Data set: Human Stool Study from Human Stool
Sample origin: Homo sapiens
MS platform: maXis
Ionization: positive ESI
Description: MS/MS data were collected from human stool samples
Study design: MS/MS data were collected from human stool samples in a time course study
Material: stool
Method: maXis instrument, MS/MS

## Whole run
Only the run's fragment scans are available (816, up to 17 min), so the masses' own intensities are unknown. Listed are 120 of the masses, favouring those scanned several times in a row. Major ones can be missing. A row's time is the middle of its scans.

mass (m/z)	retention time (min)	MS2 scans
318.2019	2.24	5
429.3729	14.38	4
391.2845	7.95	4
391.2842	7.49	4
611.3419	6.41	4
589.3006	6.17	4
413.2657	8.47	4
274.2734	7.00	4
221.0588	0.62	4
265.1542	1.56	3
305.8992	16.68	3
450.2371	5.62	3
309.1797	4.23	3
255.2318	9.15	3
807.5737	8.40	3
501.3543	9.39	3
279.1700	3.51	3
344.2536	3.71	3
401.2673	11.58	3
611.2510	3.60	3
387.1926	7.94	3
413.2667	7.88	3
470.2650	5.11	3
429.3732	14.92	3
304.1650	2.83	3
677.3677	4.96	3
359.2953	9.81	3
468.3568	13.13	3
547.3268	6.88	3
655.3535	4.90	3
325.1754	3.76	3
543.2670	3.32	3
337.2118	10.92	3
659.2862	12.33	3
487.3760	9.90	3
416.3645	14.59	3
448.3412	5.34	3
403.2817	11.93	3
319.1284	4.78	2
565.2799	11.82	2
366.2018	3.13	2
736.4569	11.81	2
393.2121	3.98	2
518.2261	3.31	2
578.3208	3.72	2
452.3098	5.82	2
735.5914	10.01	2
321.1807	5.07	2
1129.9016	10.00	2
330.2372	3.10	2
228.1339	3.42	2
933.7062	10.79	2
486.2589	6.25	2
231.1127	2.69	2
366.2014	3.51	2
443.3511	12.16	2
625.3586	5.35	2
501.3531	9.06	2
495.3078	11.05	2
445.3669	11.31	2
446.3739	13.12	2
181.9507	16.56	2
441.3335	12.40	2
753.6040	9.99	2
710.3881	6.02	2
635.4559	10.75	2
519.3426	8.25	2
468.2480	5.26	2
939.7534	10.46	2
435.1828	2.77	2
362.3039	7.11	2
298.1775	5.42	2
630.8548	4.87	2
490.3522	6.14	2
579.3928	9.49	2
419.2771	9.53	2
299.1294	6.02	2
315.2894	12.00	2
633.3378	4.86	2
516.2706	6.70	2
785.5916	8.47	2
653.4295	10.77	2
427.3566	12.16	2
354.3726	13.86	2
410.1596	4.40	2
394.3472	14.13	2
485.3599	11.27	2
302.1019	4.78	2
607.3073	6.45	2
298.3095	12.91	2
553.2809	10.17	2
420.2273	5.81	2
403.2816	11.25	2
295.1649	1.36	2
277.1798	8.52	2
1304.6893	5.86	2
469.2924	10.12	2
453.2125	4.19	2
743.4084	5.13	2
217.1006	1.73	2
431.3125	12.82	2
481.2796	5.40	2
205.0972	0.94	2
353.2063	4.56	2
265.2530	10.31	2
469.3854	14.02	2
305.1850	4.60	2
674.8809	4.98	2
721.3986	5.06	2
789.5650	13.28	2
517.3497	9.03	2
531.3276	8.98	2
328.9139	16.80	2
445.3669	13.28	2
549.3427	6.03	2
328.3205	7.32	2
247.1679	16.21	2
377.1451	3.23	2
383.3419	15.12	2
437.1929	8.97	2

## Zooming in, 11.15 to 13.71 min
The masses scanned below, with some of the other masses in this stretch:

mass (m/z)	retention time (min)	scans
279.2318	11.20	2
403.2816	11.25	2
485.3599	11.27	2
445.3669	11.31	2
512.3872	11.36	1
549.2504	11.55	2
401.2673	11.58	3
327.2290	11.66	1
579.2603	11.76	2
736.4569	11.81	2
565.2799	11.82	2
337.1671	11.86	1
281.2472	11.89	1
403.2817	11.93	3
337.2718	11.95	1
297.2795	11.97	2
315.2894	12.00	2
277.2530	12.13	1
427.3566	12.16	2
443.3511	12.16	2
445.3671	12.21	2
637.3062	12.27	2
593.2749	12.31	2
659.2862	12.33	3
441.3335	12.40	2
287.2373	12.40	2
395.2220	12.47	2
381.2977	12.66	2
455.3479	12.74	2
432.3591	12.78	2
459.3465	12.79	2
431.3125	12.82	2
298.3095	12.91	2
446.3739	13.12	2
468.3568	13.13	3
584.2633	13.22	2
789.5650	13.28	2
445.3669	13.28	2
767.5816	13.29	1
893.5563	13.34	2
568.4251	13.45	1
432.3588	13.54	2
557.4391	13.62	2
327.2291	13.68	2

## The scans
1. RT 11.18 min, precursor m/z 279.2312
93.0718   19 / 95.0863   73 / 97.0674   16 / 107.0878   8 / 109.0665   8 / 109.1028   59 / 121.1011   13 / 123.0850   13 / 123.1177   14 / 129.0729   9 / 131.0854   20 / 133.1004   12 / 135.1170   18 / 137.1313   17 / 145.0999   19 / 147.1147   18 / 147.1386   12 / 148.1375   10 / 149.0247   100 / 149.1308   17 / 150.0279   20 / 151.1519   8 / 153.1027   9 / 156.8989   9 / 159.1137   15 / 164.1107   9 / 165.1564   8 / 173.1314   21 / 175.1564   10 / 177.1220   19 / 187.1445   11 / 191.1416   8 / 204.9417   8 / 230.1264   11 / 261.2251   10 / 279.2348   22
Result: Ion formula C18H31O2+; adduct and structure open. Much of the strong signal is not assigned to this ion.

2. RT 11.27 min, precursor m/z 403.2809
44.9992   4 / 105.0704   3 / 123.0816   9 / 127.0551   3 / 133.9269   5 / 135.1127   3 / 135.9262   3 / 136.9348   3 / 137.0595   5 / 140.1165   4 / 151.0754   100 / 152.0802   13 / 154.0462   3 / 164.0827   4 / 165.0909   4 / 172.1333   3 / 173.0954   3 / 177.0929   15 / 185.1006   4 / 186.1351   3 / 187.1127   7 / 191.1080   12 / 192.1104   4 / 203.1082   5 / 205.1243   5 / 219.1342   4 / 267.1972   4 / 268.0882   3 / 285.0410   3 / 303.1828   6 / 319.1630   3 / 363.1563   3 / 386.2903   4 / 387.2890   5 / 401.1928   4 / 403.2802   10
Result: Fragments with one fitting formula: 123.0816 C8H11O+. Candidate ion formulas, none certain: C20H39N2O6+, score 0.15. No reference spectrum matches.

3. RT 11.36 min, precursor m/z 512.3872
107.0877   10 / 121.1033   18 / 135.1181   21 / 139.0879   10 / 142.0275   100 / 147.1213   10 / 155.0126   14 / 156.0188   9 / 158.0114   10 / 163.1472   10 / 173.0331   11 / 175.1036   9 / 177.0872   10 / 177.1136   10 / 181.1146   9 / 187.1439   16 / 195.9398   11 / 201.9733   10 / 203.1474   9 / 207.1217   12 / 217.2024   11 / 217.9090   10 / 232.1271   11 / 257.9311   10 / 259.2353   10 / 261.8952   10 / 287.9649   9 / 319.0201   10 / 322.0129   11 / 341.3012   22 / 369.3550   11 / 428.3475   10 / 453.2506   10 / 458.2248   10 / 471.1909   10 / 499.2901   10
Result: Tentative composition C29H55NO4P+. A better scan would help confirm this.

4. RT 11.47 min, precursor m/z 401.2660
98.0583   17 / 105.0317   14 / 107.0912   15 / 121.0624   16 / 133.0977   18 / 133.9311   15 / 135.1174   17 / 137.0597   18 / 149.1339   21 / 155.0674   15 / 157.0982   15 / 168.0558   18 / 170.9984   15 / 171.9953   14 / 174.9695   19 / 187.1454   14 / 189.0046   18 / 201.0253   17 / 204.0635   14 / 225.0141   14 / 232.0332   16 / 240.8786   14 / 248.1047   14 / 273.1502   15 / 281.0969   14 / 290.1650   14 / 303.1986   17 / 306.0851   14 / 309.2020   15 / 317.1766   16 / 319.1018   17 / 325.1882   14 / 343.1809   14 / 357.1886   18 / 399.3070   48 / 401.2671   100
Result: Tentative composition C23H38NaO4+. Another ion of the same compound would help confirm this. Much of the strong signal is not assigned to this ion.

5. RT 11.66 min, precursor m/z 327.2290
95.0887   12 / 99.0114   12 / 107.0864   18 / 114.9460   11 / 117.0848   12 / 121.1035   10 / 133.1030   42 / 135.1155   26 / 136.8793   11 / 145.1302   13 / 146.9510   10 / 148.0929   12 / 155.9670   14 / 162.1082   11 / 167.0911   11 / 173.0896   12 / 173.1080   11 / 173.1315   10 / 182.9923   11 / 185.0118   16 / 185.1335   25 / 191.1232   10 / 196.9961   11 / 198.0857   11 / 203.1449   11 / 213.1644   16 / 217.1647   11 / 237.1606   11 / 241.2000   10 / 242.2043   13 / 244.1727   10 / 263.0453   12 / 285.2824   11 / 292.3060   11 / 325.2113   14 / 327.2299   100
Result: Tentative composition C20H32NaO2+. Much of the strong signal is not assigned to this ion.

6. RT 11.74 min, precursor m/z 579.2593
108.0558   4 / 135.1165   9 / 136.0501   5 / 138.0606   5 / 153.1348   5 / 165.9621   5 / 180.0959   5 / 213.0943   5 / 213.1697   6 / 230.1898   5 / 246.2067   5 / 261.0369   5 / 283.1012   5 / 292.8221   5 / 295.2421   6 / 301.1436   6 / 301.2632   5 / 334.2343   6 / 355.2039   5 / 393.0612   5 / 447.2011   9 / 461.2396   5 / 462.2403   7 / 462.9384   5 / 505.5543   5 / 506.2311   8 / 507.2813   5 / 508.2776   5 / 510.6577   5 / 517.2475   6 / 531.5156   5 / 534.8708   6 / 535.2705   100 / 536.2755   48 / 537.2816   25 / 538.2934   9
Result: Tentative composition C34H35N4O5+.
Peak assignments: m/z 108.0558 C5H6N3+; m/z 135.1165 C10H15+; m/z 136.0501 C6H6N3O+; m/z 230.1898 C16H24N+; m/z 447.2011 C25H27N4O4+; m/z 506.2311 C33H32NO4+ (CH3N3O lost); m/z 535.2705 C33H35N4O3+ (CO2 lost)

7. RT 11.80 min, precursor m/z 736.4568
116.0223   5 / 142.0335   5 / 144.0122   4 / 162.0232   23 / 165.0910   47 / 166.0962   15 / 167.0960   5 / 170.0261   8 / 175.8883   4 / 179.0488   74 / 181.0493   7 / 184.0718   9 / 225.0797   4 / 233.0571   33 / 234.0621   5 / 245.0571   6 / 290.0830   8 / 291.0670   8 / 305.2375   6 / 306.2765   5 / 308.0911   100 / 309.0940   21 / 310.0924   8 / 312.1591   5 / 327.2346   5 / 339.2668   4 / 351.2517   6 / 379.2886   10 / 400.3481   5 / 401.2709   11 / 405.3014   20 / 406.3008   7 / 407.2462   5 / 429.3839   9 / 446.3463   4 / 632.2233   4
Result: Ion C39H66N3O8S+, likely [M+H]+ of C39H65N3O8S; structure open.
Peak assignments: m/z 144.0122 C5H6NO2S+; m/z 162.0232 C5H8NO3S+; m/z 165.0910 C10H13O2+; m/z 181.0493 C9H9O4+; m/z 184.0718 C7H10N3O3+; m/z 225.0797 C8H17O5S+; m/z 233.0571 C11H9N2O4+; m/z 245.0571 C12H9N2O4+; m/z 290.0830 C18H12NO3+; m/z 306.2765 C15H36N3O3+; m/z 310.0924 C14H16NO7+; m/z 379.2886 C20H43O4S+; m/z 406.3008 C21H44NO4S+; m/z 429.3839 C28H49N2O+

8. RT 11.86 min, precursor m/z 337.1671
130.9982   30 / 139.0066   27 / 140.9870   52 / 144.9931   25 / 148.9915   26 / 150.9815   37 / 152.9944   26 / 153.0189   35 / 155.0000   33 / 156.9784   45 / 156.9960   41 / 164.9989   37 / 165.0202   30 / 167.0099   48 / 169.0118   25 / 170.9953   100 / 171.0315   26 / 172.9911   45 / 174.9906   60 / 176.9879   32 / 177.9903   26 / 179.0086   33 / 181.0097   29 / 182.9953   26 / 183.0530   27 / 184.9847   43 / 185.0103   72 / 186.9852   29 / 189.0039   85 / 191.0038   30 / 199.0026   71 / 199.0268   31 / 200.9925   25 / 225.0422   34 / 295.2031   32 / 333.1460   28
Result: Likely metal adduct ion.

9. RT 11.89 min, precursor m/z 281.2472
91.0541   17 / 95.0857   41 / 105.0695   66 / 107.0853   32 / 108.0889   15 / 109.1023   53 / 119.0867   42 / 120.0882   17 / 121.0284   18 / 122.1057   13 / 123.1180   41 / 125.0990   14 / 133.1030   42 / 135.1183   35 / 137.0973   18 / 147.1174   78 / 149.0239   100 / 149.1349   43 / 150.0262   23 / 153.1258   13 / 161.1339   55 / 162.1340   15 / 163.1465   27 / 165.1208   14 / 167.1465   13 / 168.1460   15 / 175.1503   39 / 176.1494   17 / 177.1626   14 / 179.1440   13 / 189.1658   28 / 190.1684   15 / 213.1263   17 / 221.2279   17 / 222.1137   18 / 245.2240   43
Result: Ion formula C18H33O2+; adduct and structure open. A better scan would help confirm this. Much of the strong signal is not assigned to this ion.

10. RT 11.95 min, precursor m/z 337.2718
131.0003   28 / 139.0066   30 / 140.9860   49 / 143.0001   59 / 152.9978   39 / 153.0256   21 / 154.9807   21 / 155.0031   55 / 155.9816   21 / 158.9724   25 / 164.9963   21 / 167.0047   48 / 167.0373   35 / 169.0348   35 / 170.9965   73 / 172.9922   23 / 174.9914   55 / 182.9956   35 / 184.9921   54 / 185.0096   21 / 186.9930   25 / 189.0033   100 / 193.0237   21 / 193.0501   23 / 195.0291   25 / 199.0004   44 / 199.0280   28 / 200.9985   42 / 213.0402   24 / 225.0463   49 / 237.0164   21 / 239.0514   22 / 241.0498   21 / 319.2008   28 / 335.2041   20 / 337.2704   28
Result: Ion formula C19H38NaO3+; adduct and structure open. Another ion of the same compound would help confirm this. Much of the strong signal is not assigned to this ion.

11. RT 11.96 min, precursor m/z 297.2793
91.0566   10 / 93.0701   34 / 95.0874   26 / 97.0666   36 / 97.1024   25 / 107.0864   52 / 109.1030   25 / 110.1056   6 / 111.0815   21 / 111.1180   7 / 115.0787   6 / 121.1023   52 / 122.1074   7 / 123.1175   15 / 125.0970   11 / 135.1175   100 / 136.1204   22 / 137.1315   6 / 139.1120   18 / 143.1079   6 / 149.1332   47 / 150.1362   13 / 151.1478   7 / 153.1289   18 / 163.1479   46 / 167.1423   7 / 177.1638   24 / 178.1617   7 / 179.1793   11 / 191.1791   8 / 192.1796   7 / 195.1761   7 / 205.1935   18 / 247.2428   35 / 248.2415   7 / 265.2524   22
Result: A weak lead: FA 18:1 methyl ester, C19H36O2, [M+H]+.
Peak assignments: m/z 93.0701 C7H9+; m/z 97.1024 C7H13+; m/z 107.0864 C8H11+; m/z 111.0815 C7H11O+; m/z 111.1180 C8H15+; m/z 121.1023 C9H13+; m/z 123.1175 C9H15+; m/z 125.0970 C8H13O+; m/z 135.1175 C10H15+; m/z 139.1120 C9H15O+; m/z 143.1079 C8H15O2+; m/z 149.1332 C11H17+; m/z 151.1478 C11H19+; m/z 163.1479 C12H19+; m/z 167.1423 C11H19O+; m/z 179.1793 C13H23+; m/z 247.2428 C18H31+; m/z 265.2524 C18H33O+ (CH4O lost)

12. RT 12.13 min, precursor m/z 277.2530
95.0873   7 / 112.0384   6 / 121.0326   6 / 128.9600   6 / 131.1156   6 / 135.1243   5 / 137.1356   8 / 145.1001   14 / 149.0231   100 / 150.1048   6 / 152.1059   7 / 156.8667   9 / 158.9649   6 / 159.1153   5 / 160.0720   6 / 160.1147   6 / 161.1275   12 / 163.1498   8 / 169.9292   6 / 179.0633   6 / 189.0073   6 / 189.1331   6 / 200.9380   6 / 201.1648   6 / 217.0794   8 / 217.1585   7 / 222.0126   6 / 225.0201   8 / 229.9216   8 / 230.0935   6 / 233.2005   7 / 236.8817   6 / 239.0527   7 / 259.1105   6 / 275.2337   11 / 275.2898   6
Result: Tentative composition C19H33O+. Much of the strong signal is not assigned to this ion.

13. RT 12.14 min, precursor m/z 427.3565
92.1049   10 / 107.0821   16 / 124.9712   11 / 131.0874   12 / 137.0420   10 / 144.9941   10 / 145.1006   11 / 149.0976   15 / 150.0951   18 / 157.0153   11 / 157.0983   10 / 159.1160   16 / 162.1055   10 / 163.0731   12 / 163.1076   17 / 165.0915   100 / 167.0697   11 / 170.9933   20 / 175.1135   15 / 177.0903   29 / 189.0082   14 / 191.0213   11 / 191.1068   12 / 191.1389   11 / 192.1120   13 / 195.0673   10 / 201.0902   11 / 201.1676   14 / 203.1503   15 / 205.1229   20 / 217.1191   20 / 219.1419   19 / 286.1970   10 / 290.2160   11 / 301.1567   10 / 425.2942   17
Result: Tentative composition C29H47O2+. Much of the strong signal is not assigned to this ion.

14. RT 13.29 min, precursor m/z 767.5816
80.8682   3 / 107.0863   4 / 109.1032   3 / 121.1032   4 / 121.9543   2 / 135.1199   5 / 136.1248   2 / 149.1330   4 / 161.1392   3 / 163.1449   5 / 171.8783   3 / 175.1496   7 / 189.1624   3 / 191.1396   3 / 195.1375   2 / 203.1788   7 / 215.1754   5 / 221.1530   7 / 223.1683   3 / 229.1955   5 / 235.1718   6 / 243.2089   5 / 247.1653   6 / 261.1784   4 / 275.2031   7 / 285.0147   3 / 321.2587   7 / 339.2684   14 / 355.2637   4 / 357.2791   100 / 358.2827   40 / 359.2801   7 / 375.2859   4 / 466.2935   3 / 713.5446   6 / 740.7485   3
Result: Ion C48H79O7+, likely [M+H]+ of C48H78O7; structure open. Likely class: Steroids and steroid derivatives.
Peak assignments: m/z 107.0863 C8H11+; m/z 149.1330 C11H17+; m/z 203.1788 C15H23+; m/z 221.1530 C14H21O2+; m/z 229.1955 C17H25+; m/z 321.2587 C24H33+; m/z 339.2684 C24H35O+; m/z 355.2637 C24H35O2+; m/z 357.2791 C24H37O2+; m/z 359.2801 C20H39O5+
Possible structures for C48H78O7 [M+H]+ (probability): 12% CC(CCC(=O)OC1CCC2(C)C(C1)CC(O)C1C2CCC2(C)C(C(C)CCC(=O)O)CCC12)C1CCC2C3C(O)CC4CC(O)CCC4(C)C3CCC12C; 8% CC(CCC(=O)OC1CCC2(C)C(CCC3C2CC(O)C2(C)C(C(C)CCC(=O)O)CCC32)C1)C1CCC2C3CCC4CC(O)CCC4(C)C3CC(O)C12C; 3% CC(CCC(=O)O)C1CCC2C3C(O)CC4CC(OC(=O)CCC(C)C5CCC6C7CCC8CC(O)CCC8(C)C7CC(O)C56C)CCC4(C)C3CCC12C; 3% CC(CCC(=O)OC1CCC2(C)C(C1)CC(O)C1C2CCC2(C)C(C(C)CCC(=O)O)CCC12)C1CCC2C3CC(O)C4CC(O)CCC4(C)C3CCC12C; 3% CC(CCC(=O)OC1CC2CC(O)CCC2(C)C2CCC3(C)C(C(C)CCC(=O)O)CCC3C12)C1CCC2C3C(O)CC4CC(O)CCC4(C)C3CCC12C; 71% none of these

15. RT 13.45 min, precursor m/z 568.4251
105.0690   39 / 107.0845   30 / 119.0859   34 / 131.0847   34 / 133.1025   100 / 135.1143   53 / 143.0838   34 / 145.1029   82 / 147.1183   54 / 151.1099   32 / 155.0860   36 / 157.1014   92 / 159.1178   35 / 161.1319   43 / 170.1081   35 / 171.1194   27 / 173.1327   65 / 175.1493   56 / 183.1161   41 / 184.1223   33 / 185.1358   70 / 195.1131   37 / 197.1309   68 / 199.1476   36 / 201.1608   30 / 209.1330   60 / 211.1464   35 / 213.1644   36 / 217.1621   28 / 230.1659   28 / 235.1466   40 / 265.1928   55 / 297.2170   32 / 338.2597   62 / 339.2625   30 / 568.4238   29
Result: Fragments with one fitting formula: 173.1327 C13H17+, 159.1178 C12H15+, 157.1014 C12H13+, 155.0860 C12H11+, 119.0859 C9H11+. No confident formula. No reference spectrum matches.

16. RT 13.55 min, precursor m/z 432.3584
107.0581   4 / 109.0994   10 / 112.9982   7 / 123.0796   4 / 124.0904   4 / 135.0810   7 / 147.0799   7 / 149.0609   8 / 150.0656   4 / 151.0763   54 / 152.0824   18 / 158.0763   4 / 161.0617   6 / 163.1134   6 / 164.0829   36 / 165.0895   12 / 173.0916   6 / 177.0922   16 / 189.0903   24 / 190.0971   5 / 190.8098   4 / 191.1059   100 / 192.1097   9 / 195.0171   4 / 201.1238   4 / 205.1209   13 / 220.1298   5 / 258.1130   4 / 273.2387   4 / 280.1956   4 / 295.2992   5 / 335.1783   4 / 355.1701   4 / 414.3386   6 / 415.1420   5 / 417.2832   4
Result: Fragments with one fitting formula: 135.0810 C9H11O+. Candidate ion formulas, none certain: C26H46N3O2+, score 0.28. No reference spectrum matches.

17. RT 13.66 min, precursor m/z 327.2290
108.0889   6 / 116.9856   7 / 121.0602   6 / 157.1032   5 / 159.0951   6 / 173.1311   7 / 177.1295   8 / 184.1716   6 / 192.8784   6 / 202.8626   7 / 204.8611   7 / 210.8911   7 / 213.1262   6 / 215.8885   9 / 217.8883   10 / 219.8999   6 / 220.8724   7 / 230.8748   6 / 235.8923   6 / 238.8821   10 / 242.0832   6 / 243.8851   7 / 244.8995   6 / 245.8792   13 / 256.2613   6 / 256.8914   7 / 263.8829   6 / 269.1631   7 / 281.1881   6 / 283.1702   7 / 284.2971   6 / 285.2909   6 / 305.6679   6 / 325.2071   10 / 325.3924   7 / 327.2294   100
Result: Tentative composition C20H32NaO2+.

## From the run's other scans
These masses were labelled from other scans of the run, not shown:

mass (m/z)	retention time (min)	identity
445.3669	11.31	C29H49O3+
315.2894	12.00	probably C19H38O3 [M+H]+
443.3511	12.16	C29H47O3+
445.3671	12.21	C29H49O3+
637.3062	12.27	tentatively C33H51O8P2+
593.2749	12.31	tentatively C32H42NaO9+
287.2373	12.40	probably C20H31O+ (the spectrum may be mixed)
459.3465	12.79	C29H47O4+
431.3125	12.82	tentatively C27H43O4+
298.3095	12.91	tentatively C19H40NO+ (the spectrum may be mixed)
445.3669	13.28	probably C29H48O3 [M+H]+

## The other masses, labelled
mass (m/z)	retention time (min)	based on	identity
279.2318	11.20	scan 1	probably C18H31O2+ (the spectrum may be mixed)
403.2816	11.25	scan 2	not assigned
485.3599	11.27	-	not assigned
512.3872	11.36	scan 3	tentatively C29H55NO4P+
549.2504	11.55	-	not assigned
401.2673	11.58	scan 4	tentatively C23H38NaO4+ (the spectrum may be mixed)
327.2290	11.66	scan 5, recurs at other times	tentatively C20H32NaO2+ (the spectrum may be mixed) (perhaps background, or a peak's tail)
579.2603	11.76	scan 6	tentatively C34H35N4O5+
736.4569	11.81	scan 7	probably C39H65N3O8S [M+H]+
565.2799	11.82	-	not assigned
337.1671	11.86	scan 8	probably a metal adduct ion
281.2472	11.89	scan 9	probably C18H33O2+ (the spectrum may be mixed)
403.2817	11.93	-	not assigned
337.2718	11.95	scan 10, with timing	probably [M+Na]+ of the molecule that gives 315.2894 (C19H38O3)
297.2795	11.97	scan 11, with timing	tentatively FA 18:1 methyl ester, C19H36O2 [M+H]+, though it may just be [M+H-H2O]+ of the molecule that gives 315.2894 (C19H38O3)
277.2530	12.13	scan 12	tentatively C19H33O+ (the spectrum may be mixed)
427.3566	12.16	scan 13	tentatively C29H47O2+ (the spectrum may be mixed)
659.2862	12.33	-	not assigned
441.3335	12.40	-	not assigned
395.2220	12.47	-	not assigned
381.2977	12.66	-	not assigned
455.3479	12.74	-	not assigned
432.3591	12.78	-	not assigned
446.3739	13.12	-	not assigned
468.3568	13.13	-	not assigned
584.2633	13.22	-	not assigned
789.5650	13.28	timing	probably [M+Na]+ of the molecule that gives 767.5816 (C48H78O7)
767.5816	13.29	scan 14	probably C48H78O7 [M+H]+
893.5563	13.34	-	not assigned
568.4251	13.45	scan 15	not assigned
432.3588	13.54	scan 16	not assigned
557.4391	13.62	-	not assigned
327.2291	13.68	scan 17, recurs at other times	tentatively C20H32NaO2+ (perhaps background, or a peak's tail)

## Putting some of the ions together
- At 12.00 min, 2 masses probably come from one molecule, C19H38O3: 315.2894 [M+H]+ and 337.2718 [M+Na]+.
- At 13.29 min, 2 masses probably come from one molecule, C48H78O7: 767.5816 [M+H]+ and 789.5650 [M+Na]+.